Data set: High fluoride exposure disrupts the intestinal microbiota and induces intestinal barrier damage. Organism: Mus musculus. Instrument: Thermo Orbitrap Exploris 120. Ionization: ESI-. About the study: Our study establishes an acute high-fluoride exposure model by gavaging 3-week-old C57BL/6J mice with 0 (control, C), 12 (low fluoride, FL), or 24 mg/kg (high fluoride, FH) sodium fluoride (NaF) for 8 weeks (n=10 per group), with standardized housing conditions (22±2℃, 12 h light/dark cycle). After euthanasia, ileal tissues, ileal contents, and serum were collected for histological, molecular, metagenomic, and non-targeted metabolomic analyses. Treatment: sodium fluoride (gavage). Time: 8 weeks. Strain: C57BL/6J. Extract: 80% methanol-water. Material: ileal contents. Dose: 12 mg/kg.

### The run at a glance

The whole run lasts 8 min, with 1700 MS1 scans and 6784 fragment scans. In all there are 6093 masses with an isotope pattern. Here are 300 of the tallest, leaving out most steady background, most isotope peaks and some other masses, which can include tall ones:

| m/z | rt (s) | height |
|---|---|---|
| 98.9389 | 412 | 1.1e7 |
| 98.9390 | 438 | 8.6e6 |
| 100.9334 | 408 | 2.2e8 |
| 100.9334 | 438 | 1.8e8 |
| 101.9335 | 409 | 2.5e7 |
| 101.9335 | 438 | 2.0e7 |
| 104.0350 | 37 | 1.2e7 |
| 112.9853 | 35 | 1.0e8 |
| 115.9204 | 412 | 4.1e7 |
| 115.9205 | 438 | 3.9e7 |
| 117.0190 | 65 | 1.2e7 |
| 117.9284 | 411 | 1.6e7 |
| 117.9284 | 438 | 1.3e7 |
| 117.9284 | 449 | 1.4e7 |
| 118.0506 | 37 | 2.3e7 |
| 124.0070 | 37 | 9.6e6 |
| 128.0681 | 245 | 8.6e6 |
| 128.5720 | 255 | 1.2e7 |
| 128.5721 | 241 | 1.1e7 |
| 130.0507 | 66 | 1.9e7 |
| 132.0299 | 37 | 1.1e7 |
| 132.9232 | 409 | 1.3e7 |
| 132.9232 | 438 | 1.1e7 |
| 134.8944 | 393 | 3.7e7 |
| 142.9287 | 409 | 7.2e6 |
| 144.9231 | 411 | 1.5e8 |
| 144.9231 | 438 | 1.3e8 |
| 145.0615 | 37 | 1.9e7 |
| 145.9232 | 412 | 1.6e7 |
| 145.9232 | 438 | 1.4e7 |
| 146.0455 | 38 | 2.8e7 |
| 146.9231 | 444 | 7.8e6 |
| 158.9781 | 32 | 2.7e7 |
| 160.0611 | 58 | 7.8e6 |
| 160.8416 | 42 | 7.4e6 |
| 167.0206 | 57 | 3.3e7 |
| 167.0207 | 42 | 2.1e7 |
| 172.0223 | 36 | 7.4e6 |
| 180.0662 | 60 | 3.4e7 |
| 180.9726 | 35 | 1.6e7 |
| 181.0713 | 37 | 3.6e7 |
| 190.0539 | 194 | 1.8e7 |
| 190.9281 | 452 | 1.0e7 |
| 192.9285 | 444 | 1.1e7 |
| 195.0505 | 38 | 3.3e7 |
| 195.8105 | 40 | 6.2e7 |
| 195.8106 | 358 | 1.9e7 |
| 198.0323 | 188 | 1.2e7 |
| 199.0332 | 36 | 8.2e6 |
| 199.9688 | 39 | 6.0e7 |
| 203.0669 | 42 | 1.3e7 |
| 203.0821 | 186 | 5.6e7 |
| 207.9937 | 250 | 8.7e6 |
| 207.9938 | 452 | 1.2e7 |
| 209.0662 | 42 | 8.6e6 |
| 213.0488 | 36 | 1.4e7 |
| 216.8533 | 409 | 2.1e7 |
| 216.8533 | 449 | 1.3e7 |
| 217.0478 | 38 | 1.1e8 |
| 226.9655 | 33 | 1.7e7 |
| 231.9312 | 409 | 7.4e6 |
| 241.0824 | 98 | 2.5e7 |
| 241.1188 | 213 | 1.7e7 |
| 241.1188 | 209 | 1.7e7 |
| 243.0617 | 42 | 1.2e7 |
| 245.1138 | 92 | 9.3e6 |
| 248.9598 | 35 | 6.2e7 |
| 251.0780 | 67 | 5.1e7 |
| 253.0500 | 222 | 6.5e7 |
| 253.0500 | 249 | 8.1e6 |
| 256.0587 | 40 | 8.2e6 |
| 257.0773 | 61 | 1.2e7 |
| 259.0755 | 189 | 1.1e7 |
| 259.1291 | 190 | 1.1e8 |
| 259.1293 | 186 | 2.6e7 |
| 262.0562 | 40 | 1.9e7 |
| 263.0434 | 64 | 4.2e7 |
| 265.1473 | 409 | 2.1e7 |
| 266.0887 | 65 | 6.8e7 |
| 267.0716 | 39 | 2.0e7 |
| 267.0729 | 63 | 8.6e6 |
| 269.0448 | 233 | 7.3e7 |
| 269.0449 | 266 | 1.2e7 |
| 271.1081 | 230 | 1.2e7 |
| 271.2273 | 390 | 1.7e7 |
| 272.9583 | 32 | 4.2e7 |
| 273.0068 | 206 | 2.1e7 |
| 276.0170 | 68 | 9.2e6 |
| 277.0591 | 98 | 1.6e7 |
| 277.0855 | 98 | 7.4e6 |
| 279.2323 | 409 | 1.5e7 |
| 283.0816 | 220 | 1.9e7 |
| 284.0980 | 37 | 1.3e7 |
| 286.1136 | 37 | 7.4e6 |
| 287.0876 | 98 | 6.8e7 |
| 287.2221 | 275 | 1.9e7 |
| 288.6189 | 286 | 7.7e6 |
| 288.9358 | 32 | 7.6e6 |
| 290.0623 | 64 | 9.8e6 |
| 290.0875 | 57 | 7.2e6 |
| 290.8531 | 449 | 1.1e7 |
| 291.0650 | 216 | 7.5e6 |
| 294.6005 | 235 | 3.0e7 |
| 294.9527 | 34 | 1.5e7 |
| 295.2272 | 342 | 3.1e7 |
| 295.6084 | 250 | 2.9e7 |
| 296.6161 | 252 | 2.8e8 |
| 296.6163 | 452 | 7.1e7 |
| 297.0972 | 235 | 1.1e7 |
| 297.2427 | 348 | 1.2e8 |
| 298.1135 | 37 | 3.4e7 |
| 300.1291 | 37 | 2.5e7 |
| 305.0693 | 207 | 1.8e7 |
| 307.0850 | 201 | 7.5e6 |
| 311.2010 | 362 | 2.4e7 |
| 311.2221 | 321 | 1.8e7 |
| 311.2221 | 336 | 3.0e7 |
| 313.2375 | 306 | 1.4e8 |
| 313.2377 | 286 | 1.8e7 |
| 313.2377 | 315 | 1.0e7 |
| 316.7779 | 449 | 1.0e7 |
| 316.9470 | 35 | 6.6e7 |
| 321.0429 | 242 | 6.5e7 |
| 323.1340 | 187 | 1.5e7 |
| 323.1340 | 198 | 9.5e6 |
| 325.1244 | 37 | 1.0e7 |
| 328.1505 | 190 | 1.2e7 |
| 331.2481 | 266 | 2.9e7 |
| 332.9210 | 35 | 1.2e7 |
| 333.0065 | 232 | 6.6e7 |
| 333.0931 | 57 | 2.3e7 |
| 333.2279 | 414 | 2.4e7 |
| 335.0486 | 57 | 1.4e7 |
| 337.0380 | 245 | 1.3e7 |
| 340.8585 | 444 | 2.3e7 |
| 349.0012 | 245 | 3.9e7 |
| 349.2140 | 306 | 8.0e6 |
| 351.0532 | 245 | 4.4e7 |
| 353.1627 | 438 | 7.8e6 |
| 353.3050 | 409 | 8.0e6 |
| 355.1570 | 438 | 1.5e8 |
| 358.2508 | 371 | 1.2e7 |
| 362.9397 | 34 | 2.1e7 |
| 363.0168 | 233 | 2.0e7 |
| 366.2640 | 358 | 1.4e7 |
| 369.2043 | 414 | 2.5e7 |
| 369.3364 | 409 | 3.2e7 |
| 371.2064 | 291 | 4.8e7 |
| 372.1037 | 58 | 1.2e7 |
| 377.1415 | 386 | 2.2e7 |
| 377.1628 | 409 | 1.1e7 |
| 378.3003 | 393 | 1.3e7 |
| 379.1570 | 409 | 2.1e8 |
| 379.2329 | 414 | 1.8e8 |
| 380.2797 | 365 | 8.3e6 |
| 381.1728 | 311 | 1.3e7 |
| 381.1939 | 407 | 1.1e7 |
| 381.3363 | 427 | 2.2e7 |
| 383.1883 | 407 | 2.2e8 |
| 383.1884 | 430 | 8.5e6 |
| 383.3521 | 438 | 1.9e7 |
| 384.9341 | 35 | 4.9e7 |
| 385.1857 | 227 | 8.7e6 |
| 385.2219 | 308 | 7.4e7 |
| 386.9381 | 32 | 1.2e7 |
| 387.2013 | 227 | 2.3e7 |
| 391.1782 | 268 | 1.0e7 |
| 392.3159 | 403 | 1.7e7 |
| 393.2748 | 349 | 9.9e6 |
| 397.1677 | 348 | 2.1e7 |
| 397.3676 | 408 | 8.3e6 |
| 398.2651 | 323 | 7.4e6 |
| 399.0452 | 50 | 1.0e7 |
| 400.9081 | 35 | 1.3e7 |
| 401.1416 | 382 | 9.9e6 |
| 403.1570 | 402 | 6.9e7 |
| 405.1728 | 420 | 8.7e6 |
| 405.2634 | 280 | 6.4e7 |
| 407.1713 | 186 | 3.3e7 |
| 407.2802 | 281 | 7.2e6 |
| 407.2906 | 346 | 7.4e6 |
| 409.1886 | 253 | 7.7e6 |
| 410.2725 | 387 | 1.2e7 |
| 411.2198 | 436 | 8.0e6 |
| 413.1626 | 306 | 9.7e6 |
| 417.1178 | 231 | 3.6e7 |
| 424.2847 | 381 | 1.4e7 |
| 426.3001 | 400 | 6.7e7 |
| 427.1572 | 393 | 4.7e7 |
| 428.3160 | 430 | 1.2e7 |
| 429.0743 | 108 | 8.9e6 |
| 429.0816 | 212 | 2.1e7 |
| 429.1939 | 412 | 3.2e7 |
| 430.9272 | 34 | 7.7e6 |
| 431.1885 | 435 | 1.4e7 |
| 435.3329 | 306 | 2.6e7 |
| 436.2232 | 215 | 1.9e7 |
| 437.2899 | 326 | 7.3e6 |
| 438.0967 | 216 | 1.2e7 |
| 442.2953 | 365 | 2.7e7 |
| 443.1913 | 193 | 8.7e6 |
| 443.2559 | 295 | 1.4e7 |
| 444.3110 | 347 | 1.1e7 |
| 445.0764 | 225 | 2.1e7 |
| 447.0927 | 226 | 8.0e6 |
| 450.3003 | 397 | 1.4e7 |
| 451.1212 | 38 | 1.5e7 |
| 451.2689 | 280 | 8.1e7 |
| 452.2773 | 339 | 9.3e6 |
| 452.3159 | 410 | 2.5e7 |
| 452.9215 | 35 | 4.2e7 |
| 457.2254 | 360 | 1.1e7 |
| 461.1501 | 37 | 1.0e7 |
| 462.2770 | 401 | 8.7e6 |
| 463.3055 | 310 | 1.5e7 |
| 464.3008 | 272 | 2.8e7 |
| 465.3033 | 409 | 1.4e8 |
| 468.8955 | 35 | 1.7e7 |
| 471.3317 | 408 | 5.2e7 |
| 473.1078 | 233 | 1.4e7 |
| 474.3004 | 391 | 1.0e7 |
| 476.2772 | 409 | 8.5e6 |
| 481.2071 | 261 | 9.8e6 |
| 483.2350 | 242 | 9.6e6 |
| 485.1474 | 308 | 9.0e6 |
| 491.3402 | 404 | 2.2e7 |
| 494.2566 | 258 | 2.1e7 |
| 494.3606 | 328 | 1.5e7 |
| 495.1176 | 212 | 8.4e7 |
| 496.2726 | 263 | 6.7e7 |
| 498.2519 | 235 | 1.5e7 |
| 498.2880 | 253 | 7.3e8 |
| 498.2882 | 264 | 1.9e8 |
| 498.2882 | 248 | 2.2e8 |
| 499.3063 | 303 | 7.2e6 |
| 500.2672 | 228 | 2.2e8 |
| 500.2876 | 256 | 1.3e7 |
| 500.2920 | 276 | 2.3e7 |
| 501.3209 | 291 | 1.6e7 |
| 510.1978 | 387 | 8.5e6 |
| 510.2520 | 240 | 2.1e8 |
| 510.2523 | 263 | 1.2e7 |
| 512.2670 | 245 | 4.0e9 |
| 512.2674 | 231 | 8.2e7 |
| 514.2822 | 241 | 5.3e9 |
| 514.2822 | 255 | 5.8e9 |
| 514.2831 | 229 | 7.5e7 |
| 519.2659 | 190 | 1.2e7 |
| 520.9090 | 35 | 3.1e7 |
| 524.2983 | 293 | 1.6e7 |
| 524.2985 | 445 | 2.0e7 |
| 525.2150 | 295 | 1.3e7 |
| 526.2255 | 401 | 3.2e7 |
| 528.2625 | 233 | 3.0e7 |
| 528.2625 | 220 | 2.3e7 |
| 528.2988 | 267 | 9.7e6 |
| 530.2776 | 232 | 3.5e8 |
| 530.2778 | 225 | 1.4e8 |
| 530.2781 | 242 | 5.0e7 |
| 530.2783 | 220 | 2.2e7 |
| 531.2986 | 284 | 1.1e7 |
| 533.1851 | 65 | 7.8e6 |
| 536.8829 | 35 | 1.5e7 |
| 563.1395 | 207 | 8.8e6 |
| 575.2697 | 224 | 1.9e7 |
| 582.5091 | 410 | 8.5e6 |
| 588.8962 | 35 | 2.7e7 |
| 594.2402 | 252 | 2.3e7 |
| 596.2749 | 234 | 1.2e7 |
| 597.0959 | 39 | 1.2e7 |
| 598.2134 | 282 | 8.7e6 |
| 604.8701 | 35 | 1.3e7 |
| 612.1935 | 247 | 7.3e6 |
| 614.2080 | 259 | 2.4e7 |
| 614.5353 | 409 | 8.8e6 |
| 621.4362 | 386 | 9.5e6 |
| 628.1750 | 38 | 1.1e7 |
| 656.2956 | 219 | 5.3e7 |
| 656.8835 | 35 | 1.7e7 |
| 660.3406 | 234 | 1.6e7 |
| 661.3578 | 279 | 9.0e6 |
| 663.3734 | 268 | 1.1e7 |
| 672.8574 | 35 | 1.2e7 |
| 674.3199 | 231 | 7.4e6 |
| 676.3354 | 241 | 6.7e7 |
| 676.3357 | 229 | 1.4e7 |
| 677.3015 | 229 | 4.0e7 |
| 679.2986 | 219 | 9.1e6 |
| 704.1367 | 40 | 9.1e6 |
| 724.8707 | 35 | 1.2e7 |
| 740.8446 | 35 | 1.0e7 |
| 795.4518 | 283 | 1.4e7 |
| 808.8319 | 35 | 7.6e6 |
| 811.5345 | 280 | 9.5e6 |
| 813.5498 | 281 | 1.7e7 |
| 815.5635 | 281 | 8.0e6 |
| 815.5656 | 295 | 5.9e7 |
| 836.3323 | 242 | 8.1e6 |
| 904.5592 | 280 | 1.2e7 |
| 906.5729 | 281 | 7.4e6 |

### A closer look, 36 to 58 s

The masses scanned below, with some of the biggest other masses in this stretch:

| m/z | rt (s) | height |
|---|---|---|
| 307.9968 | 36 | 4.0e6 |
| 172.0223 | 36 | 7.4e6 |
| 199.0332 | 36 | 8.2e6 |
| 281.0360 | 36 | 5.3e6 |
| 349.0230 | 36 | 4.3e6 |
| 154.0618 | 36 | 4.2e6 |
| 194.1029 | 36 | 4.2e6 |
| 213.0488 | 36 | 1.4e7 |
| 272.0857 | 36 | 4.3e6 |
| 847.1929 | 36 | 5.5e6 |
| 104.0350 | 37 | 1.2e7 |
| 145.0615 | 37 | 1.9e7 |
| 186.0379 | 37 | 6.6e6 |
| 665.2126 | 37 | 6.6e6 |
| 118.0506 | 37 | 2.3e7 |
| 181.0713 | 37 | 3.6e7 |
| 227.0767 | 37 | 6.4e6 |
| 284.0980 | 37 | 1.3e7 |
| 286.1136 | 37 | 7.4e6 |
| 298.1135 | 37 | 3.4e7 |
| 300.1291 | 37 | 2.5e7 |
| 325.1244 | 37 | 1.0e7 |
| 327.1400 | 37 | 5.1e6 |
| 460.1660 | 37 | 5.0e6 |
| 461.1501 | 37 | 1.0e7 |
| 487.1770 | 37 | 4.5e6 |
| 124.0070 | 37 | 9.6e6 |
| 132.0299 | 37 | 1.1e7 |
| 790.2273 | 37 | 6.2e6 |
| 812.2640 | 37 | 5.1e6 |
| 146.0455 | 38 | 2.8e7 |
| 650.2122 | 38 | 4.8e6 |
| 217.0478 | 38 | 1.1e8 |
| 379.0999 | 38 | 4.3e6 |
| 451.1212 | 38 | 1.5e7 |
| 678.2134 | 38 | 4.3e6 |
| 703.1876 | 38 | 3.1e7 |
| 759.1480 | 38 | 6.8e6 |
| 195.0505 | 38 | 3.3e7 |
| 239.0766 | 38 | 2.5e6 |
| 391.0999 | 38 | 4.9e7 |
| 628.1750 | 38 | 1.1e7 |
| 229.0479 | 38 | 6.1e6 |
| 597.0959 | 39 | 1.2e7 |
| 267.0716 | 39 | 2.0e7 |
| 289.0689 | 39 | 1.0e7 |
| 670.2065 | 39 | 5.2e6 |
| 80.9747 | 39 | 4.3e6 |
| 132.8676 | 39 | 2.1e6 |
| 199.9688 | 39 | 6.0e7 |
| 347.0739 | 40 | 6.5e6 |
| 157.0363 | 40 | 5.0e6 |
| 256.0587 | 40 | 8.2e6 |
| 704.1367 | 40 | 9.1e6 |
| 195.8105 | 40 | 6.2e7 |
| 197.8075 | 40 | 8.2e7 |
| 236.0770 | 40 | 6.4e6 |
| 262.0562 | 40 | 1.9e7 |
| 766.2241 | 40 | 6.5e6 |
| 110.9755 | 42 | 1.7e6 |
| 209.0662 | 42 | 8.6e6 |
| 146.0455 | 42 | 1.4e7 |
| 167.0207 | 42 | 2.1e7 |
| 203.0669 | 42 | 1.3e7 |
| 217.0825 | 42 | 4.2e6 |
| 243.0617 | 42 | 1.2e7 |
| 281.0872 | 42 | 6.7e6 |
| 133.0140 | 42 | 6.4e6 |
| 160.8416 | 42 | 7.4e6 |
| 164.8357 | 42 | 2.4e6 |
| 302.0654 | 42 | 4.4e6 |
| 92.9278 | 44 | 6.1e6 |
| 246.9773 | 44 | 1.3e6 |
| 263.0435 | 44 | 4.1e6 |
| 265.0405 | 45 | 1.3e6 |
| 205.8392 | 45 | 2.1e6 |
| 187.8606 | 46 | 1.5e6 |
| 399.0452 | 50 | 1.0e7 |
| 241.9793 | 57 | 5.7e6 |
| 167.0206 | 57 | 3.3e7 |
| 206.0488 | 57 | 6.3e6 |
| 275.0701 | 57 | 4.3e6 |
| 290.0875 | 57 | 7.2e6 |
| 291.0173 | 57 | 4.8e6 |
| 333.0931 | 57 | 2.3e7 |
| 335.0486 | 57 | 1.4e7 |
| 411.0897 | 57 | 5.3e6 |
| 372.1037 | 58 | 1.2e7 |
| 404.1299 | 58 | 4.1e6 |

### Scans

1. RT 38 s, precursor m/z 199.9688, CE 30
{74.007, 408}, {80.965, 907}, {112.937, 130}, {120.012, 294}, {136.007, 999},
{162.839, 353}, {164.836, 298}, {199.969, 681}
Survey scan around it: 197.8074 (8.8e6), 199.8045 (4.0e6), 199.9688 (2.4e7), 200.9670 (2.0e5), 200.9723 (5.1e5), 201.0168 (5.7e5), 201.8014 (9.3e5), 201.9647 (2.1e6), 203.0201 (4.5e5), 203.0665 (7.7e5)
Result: Neutral formula C3H7NO5S2 ([M-H]-); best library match Cysteine-S-sulfate, SMILES NC(CSS(=O)(=O)O)C(=O)O.
Annotated peaks:
74.007: C2H4NS-
80.965: HO3S-
112.937: HO3S2- (C3H5NO2 lost)
120.012: C3H6NO2S- (SO3 lost)
136.007: C3H6NO3S- (O2S lost)
199.969: precursor

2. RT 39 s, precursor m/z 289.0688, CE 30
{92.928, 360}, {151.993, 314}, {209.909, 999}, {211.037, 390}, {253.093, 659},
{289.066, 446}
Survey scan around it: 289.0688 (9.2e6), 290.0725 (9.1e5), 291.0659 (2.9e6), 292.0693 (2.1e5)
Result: Best ion formula, uncertain: C9H18ClO8-. Some main peaks are unassigned, so the spectrum may be mixed.

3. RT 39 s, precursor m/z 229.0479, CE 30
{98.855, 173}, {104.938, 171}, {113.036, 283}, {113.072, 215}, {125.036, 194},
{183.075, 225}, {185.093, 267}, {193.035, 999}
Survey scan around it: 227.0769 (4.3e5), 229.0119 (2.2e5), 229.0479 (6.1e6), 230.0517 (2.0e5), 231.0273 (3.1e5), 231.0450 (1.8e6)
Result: Ranked ion formulas (unconfirmed): C6H14O7P-, score 0.21.

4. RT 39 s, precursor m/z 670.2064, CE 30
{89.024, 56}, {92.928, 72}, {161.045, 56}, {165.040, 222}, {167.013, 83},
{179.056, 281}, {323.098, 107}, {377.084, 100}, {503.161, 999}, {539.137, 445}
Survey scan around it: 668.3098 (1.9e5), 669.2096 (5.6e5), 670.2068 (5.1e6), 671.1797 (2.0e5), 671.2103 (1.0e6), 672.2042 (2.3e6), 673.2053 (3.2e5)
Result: No annotation.

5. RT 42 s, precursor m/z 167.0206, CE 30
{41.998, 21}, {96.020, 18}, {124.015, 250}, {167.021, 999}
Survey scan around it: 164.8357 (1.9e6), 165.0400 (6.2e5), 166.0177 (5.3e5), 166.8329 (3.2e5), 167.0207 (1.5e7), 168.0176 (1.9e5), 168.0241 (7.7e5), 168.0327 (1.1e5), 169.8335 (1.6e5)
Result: Best structure, with high confidence: Uric acid, O=c1[nH]c(=O)c2[nH]c(O)nc2[nH]1 (C5H4N4O3, [M-H]-). Estimated probability 0.95.
Annotated peaks:
41.998: CNO- cyanate
96.020: C3H2N3O- (C2HNO2 lost)
124.015: C4H2N3O2- (HNCO lost)
167.021: precursor
Chance of each structure for C5H4N4O3 [M-H]-:
Uric acid, O=c1[nH]c(=O)c2[nH]c(O)nc2[nH]1, p=0.95
none of these, p=0.05

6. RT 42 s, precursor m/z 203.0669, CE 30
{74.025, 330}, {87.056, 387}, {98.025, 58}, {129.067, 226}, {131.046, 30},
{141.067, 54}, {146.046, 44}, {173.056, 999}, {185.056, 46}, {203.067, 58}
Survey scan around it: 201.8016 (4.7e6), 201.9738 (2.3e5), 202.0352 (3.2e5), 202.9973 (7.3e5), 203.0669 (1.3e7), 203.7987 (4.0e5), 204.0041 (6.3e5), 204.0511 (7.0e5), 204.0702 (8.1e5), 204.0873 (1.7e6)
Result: The ion is C7H11N2O5-. Estimated probability 1.00.
Annotated peaks:
74.025: C2H4NO2-
87.056: C3H7N2O-
98.025: C4H4NO2-
129.067: C5H9N2O2- (C2H2O3 lost)
141.067: C6H9N2O2- (CH2O3 lost)
146.046: C5H8NO4- (C2H3NO lost)
173.056: C6H9N2O4- (CH2O lost)
185.056: C7H9N2O4- (H2O lost)
203.067: precursor

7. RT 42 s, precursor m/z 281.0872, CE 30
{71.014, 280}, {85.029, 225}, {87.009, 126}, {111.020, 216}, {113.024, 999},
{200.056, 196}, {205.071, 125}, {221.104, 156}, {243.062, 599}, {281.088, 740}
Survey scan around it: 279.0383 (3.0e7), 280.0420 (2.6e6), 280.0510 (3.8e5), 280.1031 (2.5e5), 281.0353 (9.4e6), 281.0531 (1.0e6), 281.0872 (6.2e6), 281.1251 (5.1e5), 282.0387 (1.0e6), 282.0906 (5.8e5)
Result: Likely formula C10H18O9 ([M-H]-, ion C10H17O9-). Estimated probability 0.92.
Annotated peaks:
71.014: C3H3O2-
85.029: C4H5O2-
87.009: C3H3O3-
113.024: C5H5O3-
205.071: C8H13O6- (C2H4O3 lost)
281.088: precursor

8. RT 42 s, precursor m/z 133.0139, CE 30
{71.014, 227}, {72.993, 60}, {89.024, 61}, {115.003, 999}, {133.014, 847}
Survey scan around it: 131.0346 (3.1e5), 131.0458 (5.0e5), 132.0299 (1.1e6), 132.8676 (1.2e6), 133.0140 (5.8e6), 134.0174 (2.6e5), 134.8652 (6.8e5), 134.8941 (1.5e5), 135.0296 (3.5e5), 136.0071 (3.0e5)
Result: The ion is C4H5O5-. Possibly formed in the source. Estimated probability 1.00.
Annotated peaks:
71.014: C3H3O2- (CH2O3 lost)
72.993: C2HO3- (C2H4O2 lost)
89.024: C3H5O3- (CO2 lost)
115.003: C4H3O4- (H2O lost)
133.014: precursor

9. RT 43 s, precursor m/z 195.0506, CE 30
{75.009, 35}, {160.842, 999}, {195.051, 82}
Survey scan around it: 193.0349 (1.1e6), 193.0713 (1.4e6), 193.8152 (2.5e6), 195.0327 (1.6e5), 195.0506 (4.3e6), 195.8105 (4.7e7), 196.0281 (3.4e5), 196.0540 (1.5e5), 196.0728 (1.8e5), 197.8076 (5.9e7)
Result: Best ion formula, uncertain: C6H11O7-. Some main peaks are unassigned, so the spectrum may be mixed. The spectrum may be mixed.

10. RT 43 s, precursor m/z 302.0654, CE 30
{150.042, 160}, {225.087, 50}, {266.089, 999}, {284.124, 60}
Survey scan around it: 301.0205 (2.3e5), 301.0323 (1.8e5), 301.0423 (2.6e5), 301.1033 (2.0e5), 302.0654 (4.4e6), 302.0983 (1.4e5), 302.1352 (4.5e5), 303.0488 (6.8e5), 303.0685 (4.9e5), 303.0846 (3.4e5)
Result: The ion is C10H13ClN5O4-. Estimated probability 1.00.
Annotated peaks:
150.042: C5H4N5O-
266.089: C10H12N5O4- (HCl lost)

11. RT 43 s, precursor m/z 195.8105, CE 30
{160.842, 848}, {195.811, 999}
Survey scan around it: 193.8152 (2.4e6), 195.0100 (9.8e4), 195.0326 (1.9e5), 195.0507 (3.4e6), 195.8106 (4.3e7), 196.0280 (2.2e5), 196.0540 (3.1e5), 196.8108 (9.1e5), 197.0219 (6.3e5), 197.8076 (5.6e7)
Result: Reads as inorganic or metal-containing ion. Estimated probability 0.65.

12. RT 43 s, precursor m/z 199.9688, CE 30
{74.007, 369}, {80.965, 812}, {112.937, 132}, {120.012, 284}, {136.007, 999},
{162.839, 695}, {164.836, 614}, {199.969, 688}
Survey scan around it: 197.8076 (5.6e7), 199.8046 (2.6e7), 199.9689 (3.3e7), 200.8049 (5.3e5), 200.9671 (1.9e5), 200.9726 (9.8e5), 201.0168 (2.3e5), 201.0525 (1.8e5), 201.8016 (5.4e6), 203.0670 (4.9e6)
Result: Best structure, with high confidence: Cysteine-S-sulfate, NC(CSS(=O)(=O)O)C(=O)O (C3H7NO5S2, [M-H]-). Estimated probability 0.91. Class: Carboxylic acids and derivatives.
Annotated peaks:
74.007: C2H4NS-
80.965: HO3S-
112.937: HO3S2- (C3H5NO2 lost)
120.012: C3H6NO2S- (SO3 lost)
136.007: C3H6NO3S- (O2S lost)
199.969: precursor
Chance of each structure for C3H7NO5S2 [M-H]-:
Cysteine-S-sulfate, NC(CSS(=O)(=O)O)C(=O)O, p=0.91
none of these, p=0.09

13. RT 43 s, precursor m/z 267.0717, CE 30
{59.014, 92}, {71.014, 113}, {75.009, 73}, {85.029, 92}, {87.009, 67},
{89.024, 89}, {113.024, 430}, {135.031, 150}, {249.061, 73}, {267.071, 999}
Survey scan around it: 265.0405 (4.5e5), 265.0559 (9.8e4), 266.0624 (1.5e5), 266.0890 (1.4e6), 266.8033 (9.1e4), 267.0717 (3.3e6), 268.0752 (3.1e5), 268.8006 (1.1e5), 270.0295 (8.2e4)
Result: Likely formula C9H16O9 ([M-H]-, ion C9H15O9-). Estimated probability 0.96.
Annotated peaks:
59.014: C2H3O2-
71.014: C3H3O2-
75.009: C2H3O3-
85.029: C4H5O2-
87.009: C3H3O3-
89.024: C3H5O3-
113.024: C5H5O3-
249.061: C9H13O8- (H2O lost)
267.071: precursor
Chance of each structure for C9H16O9 [M-H]-:
O=C(O)C1OC(OCC(O)CO)C(O)C(O)C1O (in silico), p=0.06
O=C(O)C1OC(C(O)C(O)CO)C(O)C(O)C1O, p=0.05
O=C(O)C1OC(OC(CO)CO)C(O)C(O)C1O (in silico), p=0.04
none of these, p=0.85

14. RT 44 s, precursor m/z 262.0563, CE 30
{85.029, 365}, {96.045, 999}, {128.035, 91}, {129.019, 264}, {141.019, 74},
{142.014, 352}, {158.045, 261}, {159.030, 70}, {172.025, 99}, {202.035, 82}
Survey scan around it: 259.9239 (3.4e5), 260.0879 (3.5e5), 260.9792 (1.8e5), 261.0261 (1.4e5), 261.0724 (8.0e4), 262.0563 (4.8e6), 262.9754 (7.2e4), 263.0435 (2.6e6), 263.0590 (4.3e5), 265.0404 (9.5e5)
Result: The ion is C9H12NO8-. Estimated probability 0.99.
Annotated peaks:
85.029: C4H5O2-
96.045: C5H6NO-
128.035: C5H6NO3-
129.019: C5H5O4-
141.019: C6H5O4-
142.014: C5H4NO4-
158.045: C6H8NO4-
159.030: C6H7O5-
172.025: C6H6NO5- (C3H6O3 lost)
202.035: C7H8NO6- (C2H4O2 lost)

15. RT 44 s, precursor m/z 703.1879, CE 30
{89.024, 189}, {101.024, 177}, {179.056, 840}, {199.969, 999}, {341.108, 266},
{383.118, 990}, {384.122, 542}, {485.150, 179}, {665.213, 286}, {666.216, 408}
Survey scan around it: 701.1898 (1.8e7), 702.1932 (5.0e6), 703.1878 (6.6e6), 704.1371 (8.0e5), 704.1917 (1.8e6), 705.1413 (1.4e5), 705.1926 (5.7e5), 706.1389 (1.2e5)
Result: Formula only (level 4): C30H36F3N2O12P, [M-H]-.
Annotated peaks:
89.024: C3H5O3-
101.024: C4H5O3-

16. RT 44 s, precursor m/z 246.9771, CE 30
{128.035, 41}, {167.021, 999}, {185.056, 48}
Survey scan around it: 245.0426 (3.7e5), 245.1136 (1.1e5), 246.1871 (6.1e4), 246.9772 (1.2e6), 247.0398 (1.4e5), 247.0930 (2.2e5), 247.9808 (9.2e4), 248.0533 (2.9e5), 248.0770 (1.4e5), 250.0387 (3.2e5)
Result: The ion is C5H3N4O6S-. Estimated probability 0.99.
Annotated peaks:
167.021: C5H3N4O3- (SO3 lost)

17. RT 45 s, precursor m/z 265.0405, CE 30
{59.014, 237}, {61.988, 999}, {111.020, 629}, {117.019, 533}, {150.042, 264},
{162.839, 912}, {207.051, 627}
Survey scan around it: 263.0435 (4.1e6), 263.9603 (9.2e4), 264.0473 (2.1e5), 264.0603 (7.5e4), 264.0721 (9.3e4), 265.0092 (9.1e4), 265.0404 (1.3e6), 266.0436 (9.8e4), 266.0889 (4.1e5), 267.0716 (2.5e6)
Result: The ion is C9H12ClN2O5-. The selected precursor is its M+2 isotope peak. Estimated probability 0.97.

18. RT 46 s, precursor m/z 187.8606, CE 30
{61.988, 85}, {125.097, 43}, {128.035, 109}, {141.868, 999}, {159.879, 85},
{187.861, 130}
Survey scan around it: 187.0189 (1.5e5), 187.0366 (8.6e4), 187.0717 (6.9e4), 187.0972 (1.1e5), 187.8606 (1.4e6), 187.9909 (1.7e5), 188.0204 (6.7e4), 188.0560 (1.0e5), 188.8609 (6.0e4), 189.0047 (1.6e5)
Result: Reads as inorganic or metal-containing ion. Estimated probability 0.80.

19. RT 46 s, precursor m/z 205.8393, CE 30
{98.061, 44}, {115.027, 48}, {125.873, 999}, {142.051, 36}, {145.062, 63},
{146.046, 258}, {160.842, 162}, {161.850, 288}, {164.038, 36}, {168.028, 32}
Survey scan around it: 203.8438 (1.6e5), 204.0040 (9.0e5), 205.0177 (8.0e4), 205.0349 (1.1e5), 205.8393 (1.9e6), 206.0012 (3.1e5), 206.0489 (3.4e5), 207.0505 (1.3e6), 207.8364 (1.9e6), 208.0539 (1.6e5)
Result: Reads as inorganic or metal-containing ion. Estimated probability 0.80.

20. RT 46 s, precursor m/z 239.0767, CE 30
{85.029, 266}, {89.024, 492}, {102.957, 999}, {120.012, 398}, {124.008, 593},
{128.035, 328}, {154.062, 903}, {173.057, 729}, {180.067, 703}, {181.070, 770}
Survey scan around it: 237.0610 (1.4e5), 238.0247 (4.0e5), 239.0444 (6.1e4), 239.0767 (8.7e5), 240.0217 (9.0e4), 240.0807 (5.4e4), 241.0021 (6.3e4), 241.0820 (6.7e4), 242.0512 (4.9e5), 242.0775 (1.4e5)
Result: Best ion formula, uncertain: C8H15O8-. Some main peaks are unassigned, so the spectrum may be mixed.

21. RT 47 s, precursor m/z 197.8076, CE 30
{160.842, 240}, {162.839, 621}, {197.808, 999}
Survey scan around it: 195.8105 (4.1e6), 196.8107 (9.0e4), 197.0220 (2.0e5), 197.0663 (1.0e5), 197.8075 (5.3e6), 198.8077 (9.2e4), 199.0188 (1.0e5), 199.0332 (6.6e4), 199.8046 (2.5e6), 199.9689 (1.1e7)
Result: Reads as inorganic or metal-containing ion. Estimated probability 0.65.

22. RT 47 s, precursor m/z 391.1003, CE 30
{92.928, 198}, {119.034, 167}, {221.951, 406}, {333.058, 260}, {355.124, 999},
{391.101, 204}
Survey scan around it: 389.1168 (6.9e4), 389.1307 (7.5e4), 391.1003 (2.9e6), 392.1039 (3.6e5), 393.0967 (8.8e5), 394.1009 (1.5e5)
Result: Best ion formula, uncertain: C13H24ClO11-. Estimated probability 0.54.
Annotated peaks:
119.034: C4H7O4-
333.058: C10H18ClO10- (C3H6O lost)
355.124: C13H23O11- (HCl lost)
391.101: precursor

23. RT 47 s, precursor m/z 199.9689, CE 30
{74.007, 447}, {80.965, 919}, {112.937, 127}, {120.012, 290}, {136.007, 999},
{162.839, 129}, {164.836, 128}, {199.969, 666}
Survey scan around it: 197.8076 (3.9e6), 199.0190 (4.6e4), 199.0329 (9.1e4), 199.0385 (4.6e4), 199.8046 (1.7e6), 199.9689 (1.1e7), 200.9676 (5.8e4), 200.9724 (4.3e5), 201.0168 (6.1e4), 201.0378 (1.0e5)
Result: Neutral formula C3H7NO5S2 ([M-H]-); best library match Cysteine-S-sulfate, SMILES NC(CSS(=O)(=O)O)C(=O)O.
Annotated peaks:
74.007: C2H4NS-
80.965: HO3S-
112.937: HO3S2- (C3H5NO2 lost)
120.012: C3H6NO2S- (SO3 lost)
136.007: C3H6NO3S- (O2S lost)
199.969: precursor

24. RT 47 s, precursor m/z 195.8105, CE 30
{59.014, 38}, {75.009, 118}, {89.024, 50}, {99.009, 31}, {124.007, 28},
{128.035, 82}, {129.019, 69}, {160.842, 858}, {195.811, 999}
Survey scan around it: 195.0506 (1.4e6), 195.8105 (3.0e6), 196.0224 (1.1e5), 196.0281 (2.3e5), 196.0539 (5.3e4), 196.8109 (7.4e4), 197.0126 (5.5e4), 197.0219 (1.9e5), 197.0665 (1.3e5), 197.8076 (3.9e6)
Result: Reads as inorganic or metal-containing ion. A better scan would help confirm this. Estimated probability 0.69.

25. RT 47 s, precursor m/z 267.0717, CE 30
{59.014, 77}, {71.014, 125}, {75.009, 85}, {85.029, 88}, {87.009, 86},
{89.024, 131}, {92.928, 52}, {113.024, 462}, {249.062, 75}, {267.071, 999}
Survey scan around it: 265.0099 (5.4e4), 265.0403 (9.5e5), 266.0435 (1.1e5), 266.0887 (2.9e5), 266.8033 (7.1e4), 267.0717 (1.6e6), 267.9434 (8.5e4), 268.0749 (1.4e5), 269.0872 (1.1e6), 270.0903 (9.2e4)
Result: Likely formula C9H16O9 ([M-H]-, ion C9H15O9-). Estimated probability 0.98.
Annotated peaks:
59.014: C2H3O2-
71.014: C3H3O2-
75.009: C2H3O3-
85.029: C4H5O2-
87.009: C3H3O3-
89.024: C3H5O3-
113.024: C5H5O3-
249.062: C9H13O8- (H2O lost)
267.071: precursor
Chance of each structure for C9H16O9 [M-H]-:
O=C(O)C1OC(OCC(O)CO)C(O)C(O)C1O (in silico), p=0.06
O=C(O)C1OC(C(O)C(O)CO)C(O)C(O)C1O, p=0.05
O=C(O)C1OC(OC(CO)CO)C(O)C(O)C1O (in silico), p=0.04
none of these, p=0.85

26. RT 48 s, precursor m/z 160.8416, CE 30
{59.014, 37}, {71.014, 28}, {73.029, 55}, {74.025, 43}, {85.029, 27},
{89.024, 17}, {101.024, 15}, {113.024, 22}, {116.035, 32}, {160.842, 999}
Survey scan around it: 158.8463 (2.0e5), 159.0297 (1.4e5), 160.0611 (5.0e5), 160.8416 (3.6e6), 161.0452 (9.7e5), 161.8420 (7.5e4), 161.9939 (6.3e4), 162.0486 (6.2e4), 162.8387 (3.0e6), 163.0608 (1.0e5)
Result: Unknown.

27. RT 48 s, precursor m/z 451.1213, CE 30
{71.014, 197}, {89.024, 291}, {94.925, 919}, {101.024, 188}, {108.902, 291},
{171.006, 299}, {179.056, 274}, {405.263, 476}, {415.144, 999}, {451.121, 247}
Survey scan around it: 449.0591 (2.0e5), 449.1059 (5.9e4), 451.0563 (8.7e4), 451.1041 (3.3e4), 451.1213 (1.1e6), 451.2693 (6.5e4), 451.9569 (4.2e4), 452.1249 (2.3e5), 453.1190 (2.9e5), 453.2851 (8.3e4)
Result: Likely formula C15H28O13 ([M+Cl]-, ion C15H28ClO13-). Estimated probability 0.93.
Annotated peaks:
71.014: C3H3O2-
89.024: C3H5O3-
101.024: C4H5O3-
171.006: C4H8ClO5-
179.056: C6H11O6-
415.144: C15H27O13- (HCl lost)
451.121: precursor

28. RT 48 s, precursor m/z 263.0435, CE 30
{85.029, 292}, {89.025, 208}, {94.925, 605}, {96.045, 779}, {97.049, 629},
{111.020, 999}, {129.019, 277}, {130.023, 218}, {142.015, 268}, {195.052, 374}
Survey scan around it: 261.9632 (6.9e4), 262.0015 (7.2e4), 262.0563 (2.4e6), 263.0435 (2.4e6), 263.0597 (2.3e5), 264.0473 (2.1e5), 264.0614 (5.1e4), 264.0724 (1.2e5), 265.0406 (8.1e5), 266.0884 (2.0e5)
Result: Likely formula C9H12N2O5 ([M+Cl]-, ion C9H12ClN2O5-). Estimated probability 0.96.
Annotated peaks:
85.029: C4H5O2-
89.025: C3H5O3-
96.045: C5H6NO-
111.020: C4H3N2O2-
129.019: C5H5O4-
142.015: C5H4NO4-
Chance of each structure for C9H12N2O5 [M+Cl]-:
deoxyuridine, O=c1ccn(C2CC(O)C(CO)O2)c(=O)[nH]1, p=0.14
none of these, p=0.86

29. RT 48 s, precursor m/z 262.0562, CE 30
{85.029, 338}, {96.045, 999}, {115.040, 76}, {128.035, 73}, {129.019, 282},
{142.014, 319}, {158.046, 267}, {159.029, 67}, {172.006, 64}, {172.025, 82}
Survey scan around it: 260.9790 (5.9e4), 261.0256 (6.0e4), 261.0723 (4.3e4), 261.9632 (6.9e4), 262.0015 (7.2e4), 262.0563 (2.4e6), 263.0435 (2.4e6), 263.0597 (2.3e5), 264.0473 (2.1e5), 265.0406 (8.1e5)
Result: Likely formula C9H13NO8 ([M-H]-, ion C9H12NO8-). Estimated probability 0.96.
Annotated peaks:
85.029: C4H5O2-
96.045: C5H6NO-
115.040: C5H7O3-
128.035: C5H6NO3-
129.019: C5H5O4-
142.014: C5H4NO4-
158.046: C6H8NO4-
159.029: C6H7O5-
172.025: C6H6NO5- (C3H6O3 lost)
Chance of each structure for C9H13NO8 [M-H]-:
Ascorbalamic acid, O=C(O)C1CC(O)(C2(O)OCC(O)C2O)C(=O)N1, p=0.27
O=C1NC(=O)C(C2OC(CO)C(O)C(O)C2O)O1, p=0.05
none of these, p=0.68

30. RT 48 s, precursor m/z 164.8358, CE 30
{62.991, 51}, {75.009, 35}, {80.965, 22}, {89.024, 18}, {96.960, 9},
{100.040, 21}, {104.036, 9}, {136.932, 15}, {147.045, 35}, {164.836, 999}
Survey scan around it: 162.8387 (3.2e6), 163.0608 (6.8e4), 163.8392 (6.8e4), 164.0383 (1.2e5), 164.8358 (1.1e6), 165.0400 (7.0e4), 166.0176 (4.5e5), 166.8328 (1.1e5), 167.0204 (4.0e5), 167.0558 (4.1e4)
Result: Unassigned.

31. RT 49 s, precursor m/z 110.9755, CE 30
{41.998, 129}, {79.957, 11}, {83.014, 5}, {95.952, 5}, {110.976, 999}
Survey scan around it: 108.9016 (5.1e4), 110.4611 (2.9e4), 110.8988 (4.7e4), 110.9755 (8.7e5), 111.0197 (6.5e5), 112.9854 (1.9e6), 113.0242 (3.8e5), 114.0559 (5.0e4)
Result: The ion is CH3O4S-.

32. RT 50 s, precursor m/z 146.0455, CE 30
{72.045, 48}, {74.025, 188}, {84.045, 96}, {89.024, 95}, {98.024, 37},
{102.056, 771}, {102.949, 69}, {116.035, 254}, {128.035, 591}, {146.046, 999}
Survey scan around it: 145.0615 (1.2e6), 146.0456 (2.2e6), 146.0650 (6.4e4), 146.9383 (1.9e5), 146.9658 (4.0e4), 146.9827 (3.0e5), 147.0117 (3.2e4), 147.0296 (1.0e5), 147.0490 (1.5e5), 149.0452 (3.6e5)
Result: The ion is C5H8NO4-. Estimated probability 1.00.
Annotated peaks:
72.045: C3H6NO- (C2H2O3 lost)
74.025: C2H4NO2- (C3H4O2 lost)
84.045: C4H6NO- (CH2O3 lost)
89.024: C3H5O3- (C2H3NO lost)
98.024: C4H4NO2- (CH4O2 lost)
102.056: C4H8NO2- (CO2 lost)
116.035: C4H6NO3- (CH2O lost)
128.035: C5H6NO3- (H2O lost)
146.046: precursor

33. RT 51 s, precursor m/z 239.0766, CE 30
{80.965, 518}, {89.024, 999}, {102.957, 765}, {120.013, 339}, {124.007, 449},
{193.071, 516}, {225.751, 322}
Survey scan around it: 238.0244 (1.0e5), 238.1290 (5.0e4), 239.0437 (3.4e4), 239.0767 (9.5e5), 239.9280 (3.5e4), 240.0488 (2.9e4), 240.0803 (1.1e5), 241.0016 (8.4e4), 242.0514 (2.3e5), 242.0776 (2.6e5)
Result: The ion is C8H15O8-.

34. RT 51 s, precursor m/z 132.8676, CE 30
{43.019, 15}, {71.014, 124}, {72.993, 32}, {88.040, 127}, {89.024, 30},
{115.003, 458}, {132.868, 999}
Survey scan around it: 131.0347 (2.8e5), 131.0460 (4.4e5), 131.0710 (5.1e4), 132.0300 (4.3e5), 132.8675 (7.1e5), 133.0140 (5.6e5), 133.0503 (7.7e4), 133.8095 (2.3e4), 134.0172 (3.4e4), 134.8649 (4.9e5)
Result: Not annotated.

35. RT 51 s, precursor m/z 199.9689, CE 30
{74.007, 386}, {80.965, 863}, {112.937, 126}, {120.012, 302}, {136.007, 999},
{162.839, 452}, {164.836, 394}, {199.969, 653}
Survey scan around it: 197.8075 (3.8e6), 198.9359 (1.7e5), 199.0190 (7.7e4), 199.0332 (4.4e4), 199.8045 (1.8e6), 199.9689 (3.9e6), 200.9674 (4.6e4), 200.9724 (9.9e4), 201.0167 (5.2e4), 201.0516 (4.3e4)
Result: Best structure, with high confidence: Cysteine-S-sulfate, NC(CSS(=O)(=O)O)C(=O)O (C3H7NO5S2, [M-H]-). Estimated probability 0.92. Class: Carboxylic acids and derivatives.
Annotated peaks:
74.007: C2H4NS-
80.965: HO3S-
112.937: HO3S2- (C3H5NO2 lost)
120.012: C3H6NO2S- (SO3 lost)
136.007: C3H6NO3S- (O2S lost)
199.969: precursor
Chance of each structure for C3H7NO5S2 [M-H]-:
Cysteine-S-sulfate, NC(CSS(=O)(=O)O)C(=O)O, p=0.92
none of these, p=0.08

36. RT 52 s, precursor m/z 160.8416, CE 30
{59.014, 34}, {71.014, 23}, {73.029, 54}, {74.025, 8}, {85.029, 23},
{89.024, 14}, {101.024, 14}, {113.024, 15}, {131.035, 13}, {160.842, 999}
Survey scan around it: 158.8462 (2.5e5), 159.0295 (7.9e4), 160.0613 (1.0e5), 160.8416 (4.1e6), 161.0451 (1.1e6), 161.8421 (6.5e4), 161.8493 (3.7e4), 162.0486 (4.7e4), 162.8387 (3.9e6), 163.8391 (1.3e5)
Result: Unknown.

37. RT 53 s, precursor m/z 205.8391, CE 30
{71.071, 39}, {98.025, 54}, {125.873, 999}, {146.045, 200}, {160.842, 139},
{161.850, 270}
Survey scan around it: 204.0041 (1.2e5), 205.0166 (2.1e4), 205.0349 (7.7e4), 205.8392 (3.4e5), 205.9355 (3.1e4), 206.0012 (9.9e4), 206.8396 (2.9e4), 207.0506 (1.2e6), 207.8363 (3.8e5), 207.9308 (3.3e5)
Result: Reads as inorganic or metal-containing ion. Estimated probability 0.80.

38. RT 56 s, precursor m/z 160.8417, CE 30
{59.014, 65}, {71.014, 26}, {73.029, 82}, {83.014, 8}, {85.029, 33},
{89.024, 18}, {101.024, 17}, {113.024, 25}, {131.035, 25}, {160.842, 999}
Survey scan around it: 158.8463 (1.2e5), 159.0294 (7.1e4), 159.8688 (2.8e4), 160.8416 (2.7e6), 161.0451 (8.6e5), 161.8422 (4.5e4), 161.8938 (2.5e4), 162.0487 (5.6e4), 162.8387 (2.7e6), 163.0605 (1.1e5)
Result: Not annotated.

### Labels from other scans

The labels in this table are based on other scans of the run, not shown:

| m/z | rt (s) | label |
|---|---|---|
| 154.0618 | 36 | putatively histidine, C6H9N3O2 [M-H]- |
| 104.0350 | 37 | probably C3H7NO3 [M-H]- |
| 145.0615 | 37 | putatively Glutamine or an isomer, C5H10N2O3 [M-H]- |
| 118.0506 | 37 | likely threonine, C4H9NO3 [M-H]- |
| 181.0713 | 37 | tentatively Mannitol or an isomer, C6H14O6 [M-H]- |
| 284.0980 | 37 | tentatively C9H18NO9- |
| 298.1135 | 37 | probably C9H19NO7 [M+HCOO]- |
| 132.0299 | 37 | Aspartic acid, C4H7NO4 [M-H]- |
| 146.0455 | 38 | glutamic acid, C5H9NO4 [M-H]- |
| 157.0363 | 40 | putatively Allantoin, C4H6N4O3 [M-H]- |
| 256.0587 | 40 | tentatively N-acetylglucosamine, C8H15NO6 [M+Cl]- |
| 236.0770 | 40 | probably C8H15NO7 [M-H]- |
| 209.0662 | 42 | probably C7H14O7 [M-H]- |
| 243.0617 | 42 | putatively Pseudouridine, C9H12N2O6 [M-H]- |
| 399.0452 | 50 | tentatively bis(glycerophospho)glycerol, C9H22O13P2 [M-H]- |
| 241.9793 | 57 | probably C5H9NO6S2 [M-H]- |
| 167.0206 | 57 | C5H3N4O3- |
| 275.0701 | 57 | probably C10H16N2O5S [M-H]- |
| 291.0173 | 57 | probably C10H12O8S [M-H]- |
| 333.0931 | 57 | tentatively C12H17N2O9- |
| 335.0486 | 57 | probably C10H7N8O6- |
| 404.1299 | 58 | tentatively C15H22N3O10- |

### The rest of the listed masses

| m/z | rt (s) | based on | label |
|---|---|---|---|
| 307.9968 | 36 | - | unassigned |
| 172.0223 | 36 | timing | probably [M-H+HCOONa]- of the molecule that gives 104.0350 (C3H7NO3) |
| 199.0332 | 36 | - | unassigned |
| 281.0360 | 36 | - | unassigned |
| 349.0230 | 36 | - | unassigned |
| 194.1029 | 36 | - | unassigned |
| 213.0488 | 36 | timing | probably [M-H+HCOONa]- of the molecule that gives 145.0615 (putatively Glutamine or an isomer) |
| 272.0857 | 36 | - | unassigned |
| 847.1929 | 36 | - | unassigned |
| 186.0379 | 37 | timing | probably [M-H+HCOONa]- of the molecule that gives 118.0506 (likely threonine) |
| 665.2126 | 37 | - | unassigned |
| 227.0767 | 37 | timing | probably [M+HCOO]- of the molecule that gives 181.0713 (tentatively Mannitol or an isomer) |
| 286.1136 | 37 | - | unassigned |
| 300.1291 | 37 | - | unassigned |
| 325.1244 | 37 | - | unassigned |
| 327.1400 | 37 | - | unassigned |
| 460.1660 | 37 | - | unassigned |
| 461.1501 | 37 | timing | probably [M+HCOO]- of the molecule that gives 451.1212 (C15H28O13) |
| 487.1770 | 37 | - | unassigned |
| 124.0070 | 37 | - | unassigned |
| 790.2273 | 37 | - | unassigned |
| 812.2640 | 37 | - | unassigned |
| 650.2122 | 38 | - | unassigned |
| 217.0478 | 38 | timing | probably [M+Cl]- of the molecule that gives 181.0713 (tentatively Mannitol or an isomer) |
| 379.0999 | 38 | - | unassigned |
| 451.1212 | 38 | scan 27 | probably C15H28O13 [M+Cl]- |
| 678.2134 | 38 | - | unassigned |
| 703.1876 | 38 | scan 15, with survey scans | probably an isotope peak of 701.1895, and not the ion that its scan alone suggests |
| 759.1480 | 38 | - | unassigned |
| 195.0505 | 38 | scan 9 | tentatively C6H11O7- (the spectrum may be mixed) |
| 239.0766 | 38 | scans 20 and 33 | tentatively C8H15O8- (the spectrum may be mixed) |
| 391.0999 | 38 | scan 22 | tentatively C13H24ClO11- |
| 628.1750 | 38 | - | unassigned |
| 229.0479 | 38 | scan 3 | unassigned |
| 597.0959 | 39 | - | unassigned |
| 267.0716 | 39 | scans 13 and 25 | probably C9H16O9 [M-H]- |
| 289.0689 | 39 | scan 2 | tentatively C9H18ClO8- (the spectrum may be mixed) |
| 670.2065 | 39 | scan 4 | unassigned |
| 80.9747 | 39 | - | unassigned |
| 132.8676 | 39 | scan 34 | unassigned |
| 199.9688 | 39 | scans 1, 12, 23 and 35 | putatively Cysteine-S-sulfate, C3H7NO5S2 [M-H]- |
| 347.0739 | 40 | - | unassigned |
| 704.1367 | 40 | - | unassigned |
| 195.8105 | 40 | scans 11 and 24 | probably an inorganic or metal-containing ion |
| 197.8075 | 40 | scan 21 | probably an inorganic or metal-containing ion |
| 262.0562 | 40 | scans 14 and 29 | probably C9H13NO8 [M-H]- |
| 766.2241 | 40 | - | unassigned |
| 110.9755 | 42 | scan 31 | probably CH3O4S- |
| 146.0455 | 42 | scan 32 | C5H8NO4- |
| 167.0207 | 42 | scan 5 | Uric acid, C5H4N4O3 [M-H]- |
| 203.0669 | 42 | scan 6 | C7H11N2O5- |
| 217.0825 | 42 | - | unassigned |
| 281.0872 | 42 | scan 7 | probably C10H18O9 [M-H]- |
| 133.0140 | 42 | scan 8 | C4H5O5- |
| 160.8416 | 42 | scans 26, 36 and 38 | unassigned |
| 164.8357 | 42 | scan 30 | unassigned |
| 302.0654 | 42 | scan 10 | C10H13ClN5O4- |
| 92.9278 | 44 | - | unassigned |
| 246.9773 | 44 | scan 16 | C5H3N4O6S- |
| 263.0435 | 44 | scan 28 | probably C9H12N2O5 [M+Cl]- |
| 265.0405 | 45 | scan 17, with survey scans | probably an isotope peak of 263.0435 |
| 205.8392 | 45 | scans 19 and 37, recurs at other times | probably an inorganic or metal-containing ion (perhaps background, or a peak's tail) |
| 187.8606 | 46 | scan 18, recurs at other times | probably an inorganic or metal-containing ion (perhaps background, or a peak's tail) |
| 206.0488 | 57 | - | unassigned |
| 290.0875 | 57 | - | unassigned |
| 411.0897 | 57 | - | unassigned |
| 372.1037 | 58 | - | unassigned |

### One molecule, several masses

- At 37 s, 2 masses probably come from one molecule, putatively Glutamine or an isomer (C5H10N2O3): 145.0615 [M-H]- and 213.0488 [M-H+HCOONa]-.
- At 37 s, 2 masses probably come from one molecule, C3H7NO3: 104.0350 [M-H]- and 172.0223 [M-H+HCOONa]-.
- At 37 s, 2 masses probably come from one molecule, likely threonine (C4H9NO3): 118.0506 [M-H]- and 186.0379 [M-H+HCOONa]-.
- At 37 s, 3 masses probably come from one molecule, tentatively Mannitol or an isomer (C6H14O6): 181.0713 [M-H]-, 227.0767 [M+HCOO]- and 217.0478 [M+Cl]-.
- At 38 s, 2 masses probably come from one molecule, C15H28O13: 451.1212 [M+Cl]- and 461.1501 [M+HCOO]-.